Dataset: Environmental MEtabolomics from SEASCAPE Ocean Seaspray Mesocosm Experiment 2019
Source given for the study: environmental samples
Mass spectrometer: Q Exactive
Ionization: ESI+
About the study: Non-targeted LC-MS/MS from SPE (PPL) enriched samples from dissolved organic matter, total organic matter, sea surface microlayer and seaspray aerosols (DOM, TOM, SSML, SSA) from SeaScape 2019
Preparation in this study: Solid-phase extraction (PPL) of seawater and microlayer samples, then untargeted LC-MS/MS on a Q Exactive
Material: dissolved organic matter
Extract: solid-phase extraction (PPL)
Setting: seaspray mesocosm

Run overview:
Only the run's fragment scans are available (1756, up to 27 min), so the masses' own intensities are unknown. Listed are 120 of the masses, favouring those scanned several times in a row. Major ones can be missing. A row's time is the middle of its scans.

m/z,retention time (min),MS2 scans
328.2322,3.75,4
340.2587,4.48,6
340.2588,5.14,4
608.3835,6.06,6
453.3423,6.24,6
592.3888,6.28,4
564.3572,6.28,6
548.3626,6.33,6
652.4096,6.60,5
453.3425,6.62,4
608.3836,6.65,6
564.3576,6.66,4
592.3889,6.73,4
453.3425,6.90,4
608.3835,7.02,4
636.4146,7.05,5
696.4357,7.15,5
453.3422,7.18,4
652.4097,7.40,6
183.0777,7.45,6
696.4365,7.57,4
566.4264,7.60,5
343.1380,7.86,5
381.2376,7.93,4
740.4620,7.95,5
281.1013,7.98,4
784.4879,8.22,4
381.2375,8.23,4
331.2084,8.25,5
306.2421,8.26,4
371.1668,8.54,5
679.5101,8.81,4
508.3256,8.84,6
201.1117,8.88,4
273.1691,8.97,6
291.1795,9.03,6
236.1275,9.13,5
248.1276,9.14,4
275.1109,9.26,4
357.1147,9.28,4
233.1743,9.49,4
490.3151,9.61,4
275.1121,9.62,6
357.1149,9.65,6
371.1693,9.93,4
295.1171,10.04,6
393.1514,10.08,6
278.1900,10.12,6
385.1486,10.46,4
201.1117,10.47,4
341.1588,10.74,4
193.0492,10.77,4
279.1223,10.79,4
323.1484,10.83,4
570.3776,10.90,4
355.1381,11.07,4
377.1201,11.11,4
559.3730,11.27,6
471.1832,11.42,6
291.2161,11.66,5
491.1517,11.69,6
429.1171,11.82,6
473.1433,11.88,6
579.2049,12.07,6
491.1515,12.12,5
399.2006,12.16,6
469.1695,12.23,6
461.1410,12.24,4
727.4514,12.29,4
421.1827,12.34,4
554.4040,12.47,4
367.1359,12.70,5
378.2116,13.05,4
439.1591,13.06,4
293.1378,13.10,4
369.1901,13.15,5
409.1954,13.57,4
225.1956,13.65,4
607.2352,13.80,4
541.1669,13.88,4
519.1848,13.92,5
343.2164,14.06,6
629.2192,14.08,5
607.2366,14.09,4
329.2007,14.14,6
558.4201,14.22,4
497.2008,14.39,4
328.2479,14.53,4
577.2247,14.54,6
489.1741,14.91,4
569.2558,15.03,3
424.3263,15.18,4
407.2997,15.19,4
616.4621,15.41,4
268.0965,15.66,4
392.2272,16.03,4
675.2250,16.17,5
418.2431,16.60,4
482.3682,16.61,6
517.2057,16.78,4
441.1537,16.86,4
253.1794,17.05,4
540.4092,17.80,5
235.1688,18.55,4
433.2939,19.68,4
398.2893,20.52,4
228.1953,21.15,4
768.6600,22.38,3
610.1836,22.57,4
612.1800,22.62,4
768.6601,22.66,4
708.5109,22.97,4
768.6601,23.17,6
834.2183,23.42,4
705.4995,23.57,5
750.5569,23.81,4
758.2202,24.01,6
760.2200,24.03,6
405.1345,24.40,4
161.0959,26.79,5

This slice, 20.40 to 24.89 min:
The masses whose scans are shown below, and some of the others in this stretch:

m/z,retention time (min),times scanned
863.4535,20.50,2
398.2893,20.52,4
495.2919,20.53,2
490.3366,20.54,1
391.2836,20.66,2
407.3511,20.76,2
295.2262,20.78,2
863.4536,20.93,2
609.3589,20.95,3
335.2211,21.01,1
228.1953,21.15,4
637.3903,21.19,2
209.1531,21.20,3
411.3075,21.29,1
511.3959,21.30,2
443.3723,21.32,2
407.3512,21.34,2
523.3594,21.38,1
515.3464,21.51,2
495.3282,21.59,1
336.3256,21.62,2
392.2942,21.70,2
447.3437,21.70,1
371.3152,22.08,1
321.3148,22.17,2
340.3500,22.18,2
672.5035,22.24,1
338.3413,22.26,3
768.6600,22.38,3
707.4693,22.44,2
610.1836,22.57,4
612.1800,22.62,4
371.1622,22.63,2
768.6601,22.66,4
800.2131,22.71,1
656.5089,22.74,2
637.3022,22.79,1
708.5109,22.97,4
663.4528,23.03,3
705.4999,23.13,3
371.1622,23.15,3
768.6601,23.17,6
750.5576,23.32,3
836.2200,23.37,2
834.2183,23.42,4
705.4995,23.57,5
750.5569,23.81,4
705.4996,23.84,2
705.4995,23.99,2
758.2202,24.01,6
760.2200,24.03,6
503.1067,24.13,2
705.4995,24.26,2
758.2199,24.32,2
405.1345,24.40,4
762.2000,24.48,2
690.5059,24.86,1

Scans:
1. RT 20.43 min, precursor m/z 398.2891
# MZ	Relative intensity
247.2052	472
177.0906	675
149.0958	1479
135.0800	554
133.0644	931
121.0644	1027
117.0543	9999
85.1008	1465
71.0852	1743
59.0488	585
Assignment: Composition C22H40NO5+; not identified further. Likely class: Phenol ethers.
Peak formulas, by exact mass:
59.0488 C3H7O+
71.0852 C5H11+
85.1008 C6H13+
117.0543 C5H9O3+
121.0644 C8H9O+
133.0644 C9H9O+
135.0800 C9H11O+
149.0958 C10H13O+
177.0906 C11H13O2+
247.2052 C17H27O+

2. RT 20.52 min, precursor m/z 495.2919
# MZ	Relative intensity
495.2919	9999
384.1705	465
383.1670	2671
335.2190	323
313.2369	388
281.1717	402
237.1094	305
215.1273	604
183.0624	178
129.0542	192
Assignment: C25H44NaO8+; most likely C25H44O8 as [M+Na]+. No structure assigned.
Peak formulas, by exact mass:
129.0542 C6H9O3+
183.0624 C7H12NaO4+
215.1273 C11H19O4+
237.1094 C11H18NaO4+
281.1717 C14H26NaO4+
313.2369 C18H33O4+
335.2190 C18H32NaO4+
383.1670 C17H28NaO8+
495.2919 C25H44NaO8+ precursor

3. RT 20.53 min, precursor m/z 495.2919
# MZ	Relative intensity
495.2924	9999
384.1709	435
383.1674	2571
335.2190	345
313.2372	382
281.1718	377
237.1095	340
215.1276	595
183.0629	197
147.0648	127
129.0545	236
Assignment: C25H44NaO8+; most likely C25H44O8 as [M+Na]+. No structure assigned.
Peak formulas, by exact mass:
129.0545 C6H9O3+
147.0648 C6H11O4+
183.0629 C7H12NaO4+
215.1276 C11H19O4+
237.1095 C11H18NaO4+
281.1718 C14H26NaO4+
313.2372 C18H33O4+
335.2190 C18H32NaO4+
383.1674 C17H28NaO8+
495.2924 C25H44NaO8+ precursor

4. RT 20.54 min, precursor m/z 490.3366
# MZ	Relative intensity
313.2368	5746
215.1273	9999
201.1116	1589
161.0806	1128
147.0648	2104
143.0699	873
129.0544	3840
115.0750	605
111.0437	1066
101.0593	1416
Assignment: Appears at about the same time as scan 2, and together they fit one molecule, C25H44O8, as [M+Na]+ there and [M+NH4]+ here. The ion is then C25H48NO8+.
Peak formulas, by exact mass:
101.0593 C5H9O2+
111.0437 C6H7O2+
115.0750 C6H11O2+
129.0544 C6H9O3+
143.0699 C7H11O3+
147.0648 C6H11O4+
161.0806 C7H13O4+
201.1116 C10H17O4+
215.1273 C11H19O4+
313.2368 C18H33O4+

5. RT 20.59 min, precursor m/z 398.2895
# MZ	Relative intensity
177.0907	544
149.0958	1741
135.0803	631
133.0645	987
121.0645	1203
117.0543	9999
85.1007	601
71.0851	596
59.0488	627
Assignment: C22H40NO5+; most likely C22H36O5 as [M+NH4]+. No structure assigned.
Peak formulas, by exact mass:
59.0488 C3H7O+
71.0851 C5H11+
85.1007 C6H13+
117.0543 C5H9O3+
121.0645 C8H9O+
133.0645 C9H9O+
135.0803 C9H11O+
149.0958 C10H13O+
177.0907 C11H13O2+

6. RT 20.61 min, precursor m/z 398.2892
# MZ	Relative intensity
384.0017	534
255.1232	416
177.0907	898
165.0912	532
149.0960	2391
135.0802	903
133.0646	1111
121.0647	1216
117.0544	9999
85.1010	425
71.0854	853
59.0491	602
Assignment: C22H40NO5+; most likely C22H36O5 as [M+NH4]+. No structure assigned.
Peak formulas, by exact mass:
59.0491 C3H7O+
71.0854 C5H11+
85.1010 C6H13+
117.0544 C5H9O3+
121.0647 C8H9O+
133.0646 C9H9O+
135.0802 C9H11O+
149.0960 C10H13O+
165.0912 C10H13O2+
177.0907 C11H13O2+

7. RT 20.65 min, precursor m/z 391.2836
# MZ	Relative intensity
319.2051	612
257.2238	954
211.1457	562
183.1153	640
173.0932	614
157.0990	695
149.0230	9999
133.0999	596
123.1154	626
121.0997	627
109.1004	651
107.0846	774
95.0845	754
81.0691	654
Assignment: C24H39O4+; most likely C24H38O4 as [M+H]+. No structure assigned. Likely class: Benzene and substituted derivatives.
Peak formulas, by exact mass:
81.0691 C6H9+
95.0845 C7H11+
107.0846 C8H11+
109.1004 C8H13+
133.0999 C10H13+
149.0230 C8H5O3+
183.1153 C14H15+
Ranked candidates for C24H38O4 [M+H]+:
Dioctyl Phthalate, CCCCCCCCOC(=O)c1ccccc1C(=O)OCCCCCCCC, p=6%
Di-n-2-propylpentylphthalate, CCCC(CCC)COC(=O)c1ccccc1C(=O)OCC(CCC)CCC, p=4%
something else, p=90%

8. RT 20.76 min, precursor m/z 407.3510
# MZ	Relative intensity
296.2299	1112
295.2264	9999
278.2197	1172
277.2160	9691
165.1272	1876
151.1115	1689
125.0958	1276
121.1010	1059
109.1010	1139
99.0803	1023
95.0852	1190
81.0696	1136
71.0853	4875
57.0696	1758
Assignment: Best ion formula, uncertain: C26H47O3+.
Peak formulas, by exact mass:
57.0696 C4H9+
71.0853 C5H11+
81.0696 C6H9+
95.0852 C7H11+
99.0803 C6H11O+
109.1010 C8H13+
121.1010 C9H13+
125.0958 C8H13O+
151.1115 C10H15O+
165.1272 C11H17O+
277.2160 C18H29O2+
295.2264 C18H31O3+

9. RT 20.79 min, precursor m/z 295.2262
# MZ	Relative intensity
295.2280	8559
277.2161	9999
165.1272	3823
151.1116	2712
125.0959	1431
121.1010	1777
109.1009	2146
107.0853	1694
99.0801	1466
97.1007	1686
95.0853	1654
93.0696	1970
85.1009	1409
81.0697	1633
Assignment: [M+H]+ of C18H30O3. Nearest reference: FA 18:3;O; the fit is partial. Class: fatty acid.
Peak formulas, by exact mass:
81.0697 C6H9+
85.1009 C6H13+
93.0696 C7H9+
95.0853 C7H11+
97.1007 C7H13+
99.0801 C6H11O+
107.0853 C8H11+
109.1009 C8H13+
121.1010 C9H13+
125.0959 C8H13O+
151.1116 C10H15O+
165.1272 C11H17O+
277.2161 C18H29O2+ (H2O lost)
295.2280 C18H31O3+ precursor

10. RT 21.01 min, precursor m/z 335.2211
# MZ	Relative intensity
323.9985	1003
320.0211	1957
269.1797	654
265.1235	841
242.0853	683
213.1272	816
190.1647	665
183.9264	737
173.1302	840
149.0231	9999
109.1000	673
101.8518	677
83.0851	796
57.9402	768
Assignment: Composition C20H31O4+; not identified further. Likely class: Benzene and substituted derivatives.
Peak formulas, by exact mass:
83.0851 C6H11+
109.1000 C8H13+
149.0231 C8H5O3+

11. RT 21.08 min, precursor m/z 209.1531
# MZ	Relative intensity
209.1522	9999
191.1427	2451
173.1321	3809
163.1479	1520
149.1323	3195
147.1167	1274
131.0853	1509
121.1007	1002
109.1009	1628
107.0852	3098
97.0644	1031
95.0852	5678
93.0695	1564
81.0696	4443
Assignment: Composition C13H21O2+; not identified further.
Peak formulas, by exact mass:
81.0696 C6H9+
93.0695 C7H9+
95.0852 C7H11+
97.0644 C6H9O+
107.0852 C8H11+
109.1009 C8H13+
121.1007 C9H13+ (C4H8O2 lost)
131.0853 C10H11+
147.1167 C11H15+ (C2H6O2 lost)
149.1323 C11H17+ (C2H4O2 lost)
163.1479 C12H19+ (CH2O2 lost)
173.1321 C13H17+ (2 H2O lost)
191.1427 C13H19O+ (H2O lost)
209.1522 C13H21O2+ precursor

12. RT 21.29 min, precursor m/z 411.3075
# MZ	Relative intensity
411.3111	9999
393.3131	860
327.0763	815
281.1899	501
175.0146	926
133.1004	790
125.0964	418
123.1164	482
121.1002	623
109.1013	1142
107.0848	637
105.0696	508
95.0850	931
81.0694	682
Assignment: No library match. No confident formula. Fragments with one fitting formula: 133.1004 C10H13+, 123.1164 C9H15+, 109.1013 C8H13+, 107.0848 C8H11+, 105.0696 C8H9+, 95.0850 C7H11+, 81.0694 C6H9+.

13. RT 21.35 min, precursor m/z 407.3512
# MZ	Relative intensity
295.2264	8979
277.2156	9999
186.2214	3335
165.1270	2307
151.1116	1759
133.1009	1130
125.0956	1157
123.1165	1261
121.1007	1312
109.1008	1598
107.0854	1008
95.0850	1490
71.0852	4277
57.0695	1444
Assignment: Best ion formula, uncertain: C26H47O3+.
Peak formulas, by exact mass:
57.0695 C4H9+
71.0852 C5H11+
95.0850 C7H11+
107.0854 C8H11+
109.1008 C8H13+
121.1007 C9H13+
123.1165 C9H15+
125.0956 C8H13O+
133.1009 C10H13+
151.1116 C10H15O+
165.1270 C11H17O+
277.2156 C18H29O2+
295.2264 C18H31O3+
Ranked candidates for C26H46O3 [M+H]+:
2-ethylhexyl 9-(5-pentylfuran-2-yl)nonanoate, CCCCCc1ccc(CCCCCCCCC(=O)OCC(CC)CCCC)o1, p=5%
2-ethylhexyl 8-(5-hexylfuran-2-yl)octanoate, CCCCCCc1ccc(CCCCCCCC(=O)OCC(CC)CCCC)o1, p=5%
something else, p=90%

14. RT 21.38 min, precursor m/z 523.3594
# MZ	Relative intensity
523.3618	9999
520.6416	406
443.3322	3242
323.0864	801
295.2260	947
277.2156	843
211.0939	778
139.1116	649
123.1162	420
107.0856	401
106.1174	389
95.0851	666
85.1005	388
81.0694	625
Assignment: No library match. Ranked ion formulas (unconfirmed): C28H52NaO7+, score 0.19. Fragments with one fitting formula: 139.1116 C9H15O+, 123.1162 C9H15+, 107.0856 C8H11+, 95.0851 C7H11+, 85.1005 C6H13+, 81.0694 C6H9+.

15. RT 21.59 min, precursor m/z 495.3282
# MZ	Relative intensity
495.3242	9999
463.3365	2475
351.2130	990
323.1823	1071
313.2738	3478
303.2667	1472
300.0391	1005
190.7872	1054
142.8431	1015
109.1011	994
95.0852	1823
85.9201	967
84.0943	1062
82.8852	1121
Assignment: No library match. No confident formula. Fragments with one fitting formula: 109.1011 C8H13+, 95.0852 C7H11+.

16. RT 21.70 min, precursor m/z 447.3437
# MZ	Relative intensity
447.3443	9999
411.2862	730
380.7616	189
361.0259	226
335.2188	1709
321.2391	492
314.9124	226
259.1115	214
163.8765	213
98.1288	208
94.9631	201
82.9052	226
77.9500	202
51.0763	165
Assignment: C26H48NaO4+; most likely C26H48O4 as [M+Na]+. No structure assigned.

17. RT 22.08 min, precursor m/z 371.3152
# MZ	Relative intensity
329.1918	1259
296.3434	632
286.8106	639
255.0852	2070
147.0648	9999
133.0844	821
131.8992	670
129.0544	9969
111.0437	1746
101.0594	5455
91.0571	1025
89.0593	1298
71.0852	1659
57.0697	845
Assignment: Tentative: Di(2-ethylhexyl) adipate (C22H42O4, [M+H]+), C(=O)(CCCCC(=O)OCC(CC)CCCC)OCC(CC)CCCC, or a close isomer. (Lipids and lipid-like molecules > Fatty Acyls).
Peak formulas, by exact mass:
57.0697 C4H9+
71.0852 C5H11+
101.0594 C5H9O2+
111.0437 C6H7O2+
129.0544 C6H9O3+
147.0648 C6H11O4+

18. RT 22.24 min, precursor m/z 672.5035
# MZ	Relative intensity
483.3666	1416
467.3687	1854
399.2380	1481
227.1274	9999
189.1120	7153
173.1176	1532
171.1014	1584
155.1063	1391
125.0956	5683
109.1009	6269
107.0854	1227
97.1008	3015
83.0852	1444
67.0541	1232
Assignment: Best ion formula, uncertain: C37H70NO9+.
Peak formulas, by exact mass:
67.0541 C5H7+
83.0852 C6H11+
97.1008 C7H13+
107.0854 C8H11+
109.1009 C8H13+
125.0956 C8H13O+
155.1063 C9H15O2+
171.1014 C9H15O3+
173.1176 C9H17O3+
189.1120 C9H17O4+
227.1274 C12H19O4+
483.3666 C28H51O6+

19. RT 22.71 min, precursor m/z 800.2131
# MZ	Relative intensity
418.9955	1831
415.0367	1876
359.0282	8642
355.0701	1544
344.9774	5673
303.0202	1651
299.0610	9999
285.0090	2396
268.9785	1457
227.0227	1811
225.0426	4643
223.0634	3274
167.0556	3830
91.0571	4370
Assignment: Likely siloxane background ion.

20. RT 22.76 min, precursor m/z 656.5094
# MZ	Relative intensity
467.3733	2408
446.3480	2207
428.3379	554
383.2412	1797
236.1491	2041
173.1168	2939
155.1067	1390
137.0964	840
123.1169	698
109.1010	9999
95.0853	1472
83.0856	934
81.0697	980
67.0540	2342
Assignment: Composition C37H70NO8+; not identified further. Likely class: Glycerolipids.
Peak formulas, by exact mass:
67.0540 C5H7+
81.0697 C6H9+
83.0856 C6H11+
95.0853 C7H11+
109.1010 C8H13+
123.1169 C9H15+
137.0964 C9H13O+
155.1067 C9H15O2+
173.1168 C9H17O3+
236.1491 C10H22NO5+
383.2412 C21H35O6+

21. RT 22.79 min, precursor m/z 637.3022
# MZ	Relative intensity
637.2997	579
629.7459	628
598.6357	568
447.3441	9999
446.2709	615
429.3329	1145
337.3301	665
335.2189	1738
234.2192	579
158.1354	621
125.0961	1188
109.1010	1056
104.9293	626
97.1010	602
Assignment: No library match. No confident formula. Fragments with one fitting formula: 125.0961 C8H13O+, 109.1010 C8H13+, 97.1010 C7H13+.

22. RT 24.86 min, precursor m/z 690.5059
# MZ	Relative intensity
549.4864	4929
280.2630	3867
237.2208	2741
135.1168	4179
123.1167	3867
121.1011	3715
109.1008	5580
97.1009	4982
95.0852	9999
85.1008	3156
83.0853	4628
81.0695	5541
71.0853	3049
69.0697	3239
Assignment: PE 32:1, C37H72NO8P, [M+H]+; phosphatidylethanolamine by its class-specific fragments. Sum composition; the individual chains are not resolved.
Peak formulas, by exact mass:
69.0697 C5H9+
71.0853 C5H11+
81.0695 C6H9+
83.0853 C6H11+
85.1008 C6H13+
95.0852 C7H11+
97.1009 C7H13+
109.1008 C8H13+
121.1011 C9H13+
123.1167 C9H15+
135.1168 C10H15+
237.2208 C16H29O+
280.2630 C18H34NO+
549.4864 C35H65O4+

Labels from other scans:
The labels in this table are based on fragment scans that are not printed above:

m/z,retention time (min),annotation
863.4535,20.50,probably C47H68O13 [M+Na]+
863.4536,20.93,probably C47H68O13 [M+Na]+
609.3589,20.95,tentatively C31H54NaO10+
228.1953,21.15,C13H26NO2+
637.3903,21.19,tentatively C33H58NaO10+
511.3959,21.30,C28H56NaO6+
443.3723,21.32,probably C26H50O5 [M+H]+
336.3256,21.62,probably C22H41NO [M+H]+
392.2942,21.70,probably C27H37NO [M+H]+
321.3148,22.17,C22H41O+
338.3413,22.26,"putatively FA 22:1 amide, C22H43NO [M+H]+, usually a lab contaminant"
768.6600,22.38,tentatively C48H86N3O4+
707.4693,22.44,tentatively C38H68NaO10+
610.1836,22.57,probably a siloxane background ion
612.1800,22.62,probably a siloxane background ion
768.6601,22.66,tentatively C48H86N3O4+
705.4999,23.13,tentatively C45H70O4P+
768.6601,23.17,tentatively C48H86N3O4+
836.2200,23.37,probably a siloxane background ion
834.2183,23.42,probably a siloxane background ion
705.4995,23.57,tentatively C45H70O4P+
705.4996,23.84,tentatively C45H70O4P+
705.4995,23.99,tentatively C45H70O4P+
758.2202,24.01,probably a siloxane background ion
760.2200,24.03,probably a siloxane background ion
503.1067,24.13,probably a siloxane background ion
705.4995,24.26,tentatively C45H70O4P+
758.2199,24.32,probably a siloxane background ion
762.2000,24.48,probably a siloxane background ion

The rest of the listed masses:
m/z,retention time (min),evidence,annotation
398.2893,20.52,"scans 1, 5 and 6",probably C22H36O5 [M+NH4]+
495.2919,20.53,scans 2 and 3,probably C25H44O8 [M+Na]+
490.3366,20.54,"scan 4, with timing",probably [M+NH4]+ of the molecule that gives 495.2919 (C25H44O8)
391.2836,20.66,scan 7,probably C24H38O4 [M+H]+
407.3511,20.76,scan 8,tentatively C26H47O3+
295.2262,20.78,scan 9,"tentatively FA 18:3;O or an isomer, C18H30O3 [M+H]+"
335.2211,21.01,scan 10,C20H31O4+
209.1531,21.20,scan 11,C13H21O2+
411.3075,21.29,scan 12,unknown
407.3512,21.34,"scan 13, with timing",probably [M+H-2H2O]+ of the molecule that gives 443.3723 (C26H50O5)
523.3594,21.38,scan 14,unknown
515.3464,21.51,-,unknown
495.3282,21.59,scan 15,unknown
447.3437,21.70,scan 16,probably C26H48O4 [M+Na]+
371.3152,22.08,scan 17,"tentatively Di(2-ethylhexyl) adipate or an isomer, C22H42O4 [M+H]+, usually a lab contaminant"
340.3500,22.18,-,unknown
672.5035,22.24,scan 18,tentatively C37H70NO9+
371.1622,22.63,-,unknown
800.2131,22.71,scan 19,probably a siloxane background ion
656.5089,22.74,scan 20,C37H70NO8+
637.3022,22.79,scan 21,unknown
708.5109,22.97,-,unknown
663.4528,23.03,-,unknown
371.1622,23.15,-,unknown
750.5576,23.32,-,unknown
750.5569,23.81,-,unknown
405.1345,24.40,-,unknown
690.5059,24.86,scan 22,"PE 32:1, C37H72NO8P [M+H]+"

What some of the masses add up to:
- At 20.53 min, 2 masses probably come from one molecule, C25H44O8: 495.2919 [M+Na]+ and 490.3366 [M+NH4]+.
- At 21.32 min, 2 masses probably come from one molecule, C26H50O5: 443.3723 [M+H]+ and 407.3512 [M+H-2H2O]+.